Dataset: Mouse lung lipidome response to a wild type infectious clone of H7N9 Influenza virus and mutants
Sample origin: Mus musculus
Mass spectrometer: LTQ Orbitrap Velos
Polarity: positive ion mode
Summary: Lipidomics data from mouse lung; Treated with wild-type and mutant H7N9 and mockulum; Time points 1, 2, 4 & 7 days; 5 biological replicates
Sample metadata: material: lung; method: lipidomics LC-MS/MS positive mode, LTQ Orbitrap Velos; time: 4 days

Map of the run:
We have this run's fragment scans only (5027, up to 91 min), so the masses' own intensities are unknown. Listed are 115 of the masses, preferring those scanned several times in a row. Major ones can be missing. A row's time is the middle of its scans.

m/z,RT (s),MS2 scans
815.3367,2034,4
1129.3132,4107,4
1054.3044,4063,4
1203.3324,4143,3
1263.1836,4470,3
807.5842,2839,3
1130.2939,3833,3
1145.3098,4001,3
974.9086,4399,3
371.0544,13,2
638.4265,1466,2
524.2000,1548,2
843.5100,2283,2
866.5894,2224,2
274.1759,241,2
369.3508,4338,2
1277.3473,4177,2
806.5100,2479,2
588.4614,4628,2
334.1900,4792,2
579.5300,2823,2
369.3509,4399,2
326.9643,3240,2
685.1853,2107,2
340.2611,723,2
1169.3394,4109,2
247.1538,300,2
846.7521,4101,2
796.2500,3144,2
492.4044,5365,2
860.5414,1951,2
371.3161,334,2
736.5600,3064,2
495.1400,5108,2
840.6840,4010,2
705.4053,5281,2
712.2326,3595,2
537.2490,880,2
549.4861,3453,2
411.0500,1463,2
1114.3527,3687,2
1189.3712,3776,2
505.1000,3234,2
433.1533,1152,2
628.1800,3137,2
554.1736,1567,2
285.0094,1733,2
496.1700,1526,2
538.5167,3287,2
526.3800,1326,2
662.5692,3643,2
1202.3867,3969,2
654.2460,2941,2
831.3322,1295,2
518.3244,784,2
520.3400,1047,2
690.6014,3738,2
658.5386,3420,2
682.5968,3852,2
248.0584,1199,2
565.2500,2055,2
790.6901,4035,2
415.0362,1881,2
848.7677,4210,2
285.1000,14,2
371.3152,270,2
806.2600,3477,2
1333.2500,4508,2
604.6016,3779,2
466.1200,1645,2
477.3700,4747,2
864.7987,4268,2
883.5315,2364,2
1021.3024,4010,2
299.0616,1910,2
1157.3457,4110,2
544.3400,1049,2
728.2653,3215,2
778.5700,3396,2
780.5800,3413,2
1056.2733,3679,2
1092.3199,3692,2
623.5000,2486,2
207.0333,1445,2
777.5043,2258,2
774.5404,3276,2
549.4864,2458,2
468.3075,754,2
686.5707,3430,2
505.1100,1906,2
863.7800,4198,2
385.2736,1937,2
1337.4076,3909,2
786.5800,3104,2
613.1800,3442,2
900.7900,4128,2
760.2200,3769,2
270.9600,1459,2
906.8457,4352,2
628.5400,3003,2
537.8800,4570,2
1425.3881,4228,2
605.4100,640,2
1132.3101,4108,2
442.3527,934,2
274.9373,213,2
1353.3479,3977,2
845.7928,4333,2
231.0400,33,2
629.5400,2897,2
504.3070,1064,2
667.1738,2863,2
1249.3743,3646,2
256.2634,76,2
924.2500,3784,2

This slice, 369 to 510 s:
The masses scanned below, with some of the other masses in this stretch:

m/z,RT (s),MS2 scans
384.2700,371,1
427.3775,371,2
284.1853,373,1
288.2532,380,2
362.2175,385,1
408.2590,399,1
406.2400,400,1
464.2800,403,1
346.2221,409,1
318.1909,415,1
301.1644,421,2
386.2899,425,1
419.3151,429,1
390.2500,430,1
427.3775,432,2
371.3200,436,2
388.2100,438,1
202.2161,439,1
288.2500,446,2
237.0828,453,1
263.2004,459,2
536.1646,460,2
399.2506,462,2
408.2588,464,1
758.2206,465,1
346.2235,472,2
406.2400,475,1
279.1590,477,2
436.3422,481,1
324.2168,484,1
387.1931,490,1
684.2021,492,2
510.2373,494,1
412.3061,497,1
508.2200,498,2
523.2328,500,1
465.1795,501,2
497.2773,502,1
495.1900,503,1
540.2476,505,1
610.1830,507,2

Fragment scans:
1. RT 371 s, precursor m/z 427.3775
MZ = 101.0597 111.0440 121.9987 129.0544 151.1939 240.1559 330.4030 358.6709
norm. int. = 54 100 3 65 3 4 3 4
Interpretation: Ion C26H51O4+, likely [M+H]+ of C26H50O4; structure open.
Fragment ions: 101.0597: C5H9O2+ | 111.0440: C6H7O2+ | 129.0544: C6H9O3+
Chance of each structure for C26H50O4 [M+H]+: bis(8-methylnonyl) hexanedioate, CC(C)CCCCCCCOC(=O)CCCCC(=O)OCCCCCCCC(C)C (21%) | didecyl hexanedioate, CCCCCCCCCCOC(=O)CCCCC(=O)OCCCCCCCCCC (8%) | bis(5-methyl-2-propan-2-ylhexyl) hexanedioate, CC(C)CCC(COC(=O)CCCCC(=O)OCC(CCC(C)C)C(C)C)C(C)C (3%) | something else (68%)

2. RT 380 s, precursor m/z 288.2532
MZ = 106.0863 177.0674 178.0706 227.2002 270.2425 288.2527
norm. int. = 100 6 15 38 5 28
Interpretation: [M+H]+ of C16H33NO3; probably Lauryl diethanolamide, CCCCCCCCCCCC(=O)N(CCO)CCO or a near isomer. Class: Fatty Acyls.
Fragment ions: 106.0863: C4H12NO2+ | 227.2002: C14H27O2+ | 270.2425: C16H32NO2+ | 288.2527: C16H34NO3+ (precursor)
Chance of each structure for C16H33NO3 [M+H]+: Lauryl diethanolamide, CCCCCCCCCCCC(=O)N(CCO)CCO (43%) | something else (57%)

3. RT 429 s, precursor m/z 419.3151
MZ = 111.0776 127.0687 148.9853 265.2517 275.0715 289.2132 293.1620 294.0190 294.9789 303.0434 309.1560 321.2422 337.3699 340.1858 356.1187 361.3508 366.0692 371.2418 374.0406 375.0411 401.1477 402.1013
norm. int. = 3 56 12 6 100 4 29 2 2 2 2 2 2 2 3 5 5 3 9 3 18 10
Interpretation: Ion formula probably C26H43O4+. This scan alone may not settle the call. Much of the strong signal is not assigned to this ion.

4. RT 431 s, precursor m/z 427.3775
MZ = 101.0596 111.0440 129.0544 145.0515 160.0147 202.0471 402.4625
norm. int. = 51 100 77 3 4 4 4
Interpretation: Ion C26H51O4+, likely [M+H]+ of C26H50O4; structure open.
Fragment ions: 101.0596: C5H9O2+ | 111.0440: C6H7O2+ | 129.0544: C6H9O3+
Chance of each structure for C26H50O4 [M+H]+: bis(8-methylnonyl) hexanedioate, CC(C)CCCCCCCOC(=O)CCCCC(=O)OCCCCCCCC(C)C (21%) | didecyl hexanedioate, CCCCCCCCCCOC(=O)CCCCC(=O)OCCCCCCCCCC (8%) | bis(5-methyl-2-propan-2-ylhexyl) hexanedioate, CC(C)CCC(COC(=O)CCCCC(=O)OCC(CCC(C)C)C(C)C)C(C)C (3%) | something else (68%)

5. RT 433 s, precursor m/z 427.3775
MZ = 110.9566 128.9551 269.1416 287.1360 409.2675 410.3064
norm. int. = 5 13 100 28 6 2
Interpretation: Ion formula C26H51O4+; adduct and structure open. This scan alone may not settle the call. Much of the strong signal is not assigned to this ion.

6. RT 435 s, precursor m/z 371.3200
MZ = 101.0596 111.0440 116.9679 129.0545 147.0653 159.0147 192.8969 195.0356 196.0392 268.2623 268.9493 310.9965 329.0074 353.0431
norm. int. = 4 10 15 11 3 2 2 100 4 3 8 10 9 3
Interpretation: Low-mass fragments fit 129.0545 C6H9O3+, 111.0440 C6H7O2+. Formula: undetermined. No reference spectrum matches.

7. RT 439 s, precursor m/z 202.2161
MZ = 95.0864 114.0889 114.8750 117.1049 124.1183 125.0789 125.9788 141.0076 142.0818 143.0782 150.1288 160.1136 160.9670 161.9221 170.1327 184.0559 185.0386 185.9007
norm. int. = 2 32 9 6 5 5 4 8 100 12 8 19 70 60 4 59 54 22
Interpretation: Ion formula probably C12H28NO+. Much of the strong signal is not assigned to this ion.

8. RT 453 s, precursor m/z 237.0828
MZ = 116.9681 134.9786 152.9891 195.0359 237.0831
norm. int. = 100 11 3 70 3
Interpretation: Reads as inorganic or metal-containing ion.

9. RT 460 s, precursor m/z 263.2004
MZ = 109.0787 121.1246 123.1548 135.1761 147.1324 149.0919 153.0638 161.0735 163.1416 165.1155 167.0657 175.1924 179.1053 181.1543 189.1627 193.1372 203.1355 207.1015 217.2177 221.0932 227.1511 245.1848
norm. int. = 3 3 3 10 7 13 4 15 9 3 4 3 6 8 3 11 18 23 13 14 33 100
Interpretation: Ion formula C17H27O2+; adduct and structure open. This scan alone may not settle the call. Much of the strong signal is not assigned to this ion.

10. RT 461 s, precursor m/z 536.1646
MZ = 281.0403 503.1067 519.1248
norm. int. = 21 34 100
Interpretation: Reads as siloxane background ion. This scan alone may not settle the call.

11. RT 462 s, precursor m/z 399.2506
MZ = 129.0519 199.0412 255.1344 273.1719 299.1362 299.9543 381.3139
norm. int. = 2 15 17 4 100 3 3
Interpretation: Ion formula C18H40O7P+; adduct and structure open. This scan alone may not settle the call. Much of the strong signal is not assigned to this ion.

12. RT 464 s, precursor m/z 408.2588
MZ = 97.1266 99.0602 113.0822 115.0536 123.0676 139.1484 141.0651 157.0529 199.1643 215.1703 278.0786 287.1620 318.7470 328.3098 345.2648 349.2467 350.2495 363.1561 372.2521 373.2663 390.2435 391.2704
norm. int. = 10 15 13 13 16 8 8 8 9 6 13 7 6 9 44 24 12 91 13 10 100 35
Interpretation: Low-mass fragments fit 141.0651 C6H9N2O2+, 139.1484 C10H19+, 115.0536 C9H7+, 113.0822 C4H9N4+. Formula: undetermined. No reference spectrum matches.

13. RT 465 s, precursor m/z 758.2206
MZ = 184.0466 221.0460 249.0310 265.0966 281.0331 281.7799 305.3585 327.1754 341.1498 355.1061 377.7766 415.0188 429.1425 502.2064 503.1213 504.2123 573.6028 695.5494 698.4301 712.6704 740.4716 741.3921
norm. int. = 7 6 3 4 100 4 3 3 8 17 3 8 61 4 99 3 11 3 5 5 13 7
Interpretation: Reads as siloxane background ion. This scan alone may not settle the call.

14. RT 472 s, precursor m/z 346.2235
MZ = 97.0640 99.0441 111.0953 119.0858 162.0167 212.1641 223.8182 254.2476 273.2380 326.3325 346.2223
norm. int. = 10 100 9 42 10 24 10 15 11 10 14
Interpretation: Low-mass fragments fit 119.0858 C9H11+, 99.0441 C5H7O2+. Formula: undetermined. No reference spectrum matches.

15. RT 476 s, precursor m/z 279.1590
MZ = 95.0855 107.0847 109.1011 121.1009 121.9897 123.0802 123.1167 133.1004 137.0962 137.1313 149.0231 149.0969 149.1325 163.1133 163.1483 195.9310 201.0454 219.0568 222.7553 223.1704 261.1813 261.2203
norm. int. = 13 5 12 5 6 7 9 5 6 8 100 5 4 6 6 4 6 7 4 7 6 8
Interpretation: Ion C16H23O4+, likely [M+H]+ of C16H22O4; structure open. Class: Benzene and substituted derivatives.
Fragment ions: 95.0855: C7H11+ | 107.0847: C8H11+ | 109.1011: C8H13+ | 121.1009: C9H13+ | 123.0802: C8H11O+ | 123.1167: C9H15+ | 133.1004: C10H13+ | 137.0962: C9H13O+ | 149.0231: C8H5O3+ | 149.0969: C10H13O+ | 149.1325: C11H17+ | 163.1483: C12H19+
Chance of each structure for C16H22O4 [M+H]+: Dibutyl phthalate, CCCCOC(=O)c1ccccc1C(=O)OCCCC (20%) | Diisobutyl phthalate, CC(C)COC(=O)c1ccccc1C(=O)OCC(C)C (11%) | MEHP, CCCCC(CC)COC(=O)c1ccccc1C(=O)O (6%) | Octyl hydrogen phthalate, CCCCCCCCOC(=O)c1ccccc1C(=O)O (4%) | something else (59%)

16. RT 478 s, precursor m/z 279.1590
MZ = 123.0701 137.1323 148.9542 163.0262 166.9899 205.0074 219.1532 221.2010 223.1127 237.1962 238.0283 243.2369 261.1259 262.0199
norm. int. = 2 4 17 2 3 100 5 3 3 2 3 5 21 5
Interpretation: Ion formula C16H23O4+; adduct and structure open. This scan alone may not settle the call. Much of the strong signal is not assigned to this ion.

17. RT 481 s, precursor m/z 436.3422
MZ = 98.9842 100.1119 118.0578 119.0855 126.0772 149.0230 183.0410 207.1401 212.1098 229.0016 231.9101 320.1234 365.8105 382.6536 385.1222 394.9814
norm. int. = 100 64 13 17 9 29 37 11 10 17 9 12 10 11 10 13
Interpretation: Low-mass fragments fit 119.0855 C9H11+, 100.1119 C6H14N+. Formula: undetermined. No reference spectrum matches.

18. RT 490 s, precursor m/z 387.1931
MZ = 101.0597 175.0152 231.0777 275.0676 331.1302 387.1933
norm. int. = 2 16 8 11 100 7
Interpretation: Precursor loses C4H8 to 331.1302. Ranked ion formulas (unconfirmed): C19H32O6P+ 0.18. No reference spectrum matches.

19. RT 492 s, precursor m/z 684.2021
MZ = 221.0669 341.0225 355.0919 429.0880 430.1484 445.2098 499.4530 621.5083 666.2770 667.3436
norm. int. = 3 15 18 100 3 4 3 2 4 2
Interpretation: Reads as siloxane background ion. This scan alone may not settle the call.

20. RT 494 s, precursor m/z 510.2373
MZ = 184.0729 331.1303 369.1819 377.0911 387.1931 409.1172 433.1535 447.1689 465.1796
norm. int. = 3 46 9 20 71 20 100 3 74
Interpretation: Precursor loses C2H7N to 465.1796. Ranked ion formulas (unconfirmed): C31H32N3O4+ 0.40. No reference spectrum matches.

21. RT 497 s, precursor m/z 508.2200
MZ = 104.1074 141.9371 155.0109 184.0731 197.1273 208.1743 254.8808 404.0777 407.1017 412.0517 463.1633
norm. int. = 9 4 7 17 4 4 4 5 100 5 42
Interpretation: Precursor loses C2H7N to 463.1633. Low-mass fragments fit 104.1074 C5H14NO+. Formula: undetermined. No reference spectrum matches.

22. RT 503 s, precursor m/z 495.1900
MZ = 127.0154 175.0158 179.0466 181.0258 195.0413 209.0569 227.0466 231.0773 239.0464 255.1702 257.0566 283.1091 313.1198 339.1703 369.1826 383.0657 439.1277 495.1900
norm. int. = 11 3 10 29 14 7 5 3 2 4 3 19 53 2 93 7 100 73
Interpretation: Precursor loses C4H8 to 439.1277. Ranked ion formulas (unconfirmed): C21H37O9P2+ 0.62. Top candidate: [M+H]+ of C21H36O9P2. Under C21H37O9P2+: fragments: 439.1277 C17H29O9P2+, 383.0657 C13H21O9P2+, 369.1826 C19H30O5P+, 313.1198 C15H22O5P+, 283.1091 C14H20O4P+, 227.0466 C10H12O4P+, 209.0569 C7H14O5P+, 195.0413 C6H12O5P+, 181.0258 C5H10O5P+, 179.0466 C6H12O4P+, 127.0154 C2H8O4P+. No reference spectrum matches.

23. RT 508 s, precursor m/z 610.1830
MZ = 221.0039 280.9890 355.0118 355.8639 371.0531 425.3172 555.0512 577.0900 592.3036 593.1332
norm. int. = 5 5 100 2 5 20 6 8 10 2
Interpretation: Reads as siloxane background ion. This scan alone may not settle the call.

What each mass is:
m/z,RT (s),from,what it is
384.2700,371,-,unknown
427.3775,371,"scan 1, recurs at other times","probably C26H50O4 [M+H]+ (perhaps background, or a peak's tail)"
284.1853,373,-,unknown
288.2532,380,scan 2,"likely Lauryl diethanolamide or an isomer, C16H33NO3 [M+H]+, usually a lab contaminant"
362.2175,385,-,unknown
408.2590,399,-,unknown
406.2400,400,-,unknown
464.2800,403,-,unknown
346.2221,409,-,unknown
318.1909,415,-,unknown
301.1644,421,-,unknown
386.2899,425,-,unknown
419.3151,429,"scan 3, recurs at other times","tentatively C26H43O4+ (the spectrum may be mixed) (perhaps background, or a peak's tail)"
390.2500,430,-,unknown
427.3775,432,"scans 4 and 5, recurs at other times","probably C26H50O4 [M+H]+ (perhaps background, or a peak's tail)"
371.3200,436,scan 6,unknown
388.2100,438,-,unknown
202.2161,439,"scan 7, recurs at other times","tentatively C12H28NO+ (the spectrum may be mixed) (perhaps background, or a peak's tail)"
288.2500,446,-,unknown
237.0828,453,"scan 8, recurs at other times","probably an inorganic or metal-containing ion (perhaps background, or a peak's tail)"
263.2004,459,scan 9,probably C17H27O2+ (the spectrum may be mixed)
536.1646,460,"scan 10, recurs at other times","probably a siloxane background ion (perhaps background, or a peak's tail)"
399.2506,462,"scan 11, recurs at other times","probably C18H40O7P+ (the spectrum may be mixed) (perhaps background, or a peak's tail)"
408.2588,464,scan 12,unknown
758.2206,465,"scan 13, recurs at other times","probably a siloxane background ion (perhaps background, or a peak's tail)"
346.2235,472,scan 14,unknown
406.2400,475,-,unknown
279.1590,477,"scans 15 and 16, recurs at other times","probably C16H22O4 [M+H]+ (perhaps background, or a peak's tail)"
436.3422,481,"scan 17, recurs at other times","unknown (perhaps background, or a peak's tail)"
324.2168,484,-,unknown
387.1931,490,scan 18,unknown
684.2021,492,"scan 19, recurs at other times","probably a siloxane background ion (perhaps background, or a peak's tail)"
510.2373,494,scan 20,unknown
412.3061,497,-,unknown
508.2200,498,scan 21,unknown
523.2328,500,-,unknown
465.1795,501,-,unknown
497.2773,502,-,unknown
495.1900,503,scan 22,unknown
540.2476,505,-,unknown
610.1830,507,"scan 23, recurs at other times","probably a siloxane background ion (perhaps background, or a peak's tail)"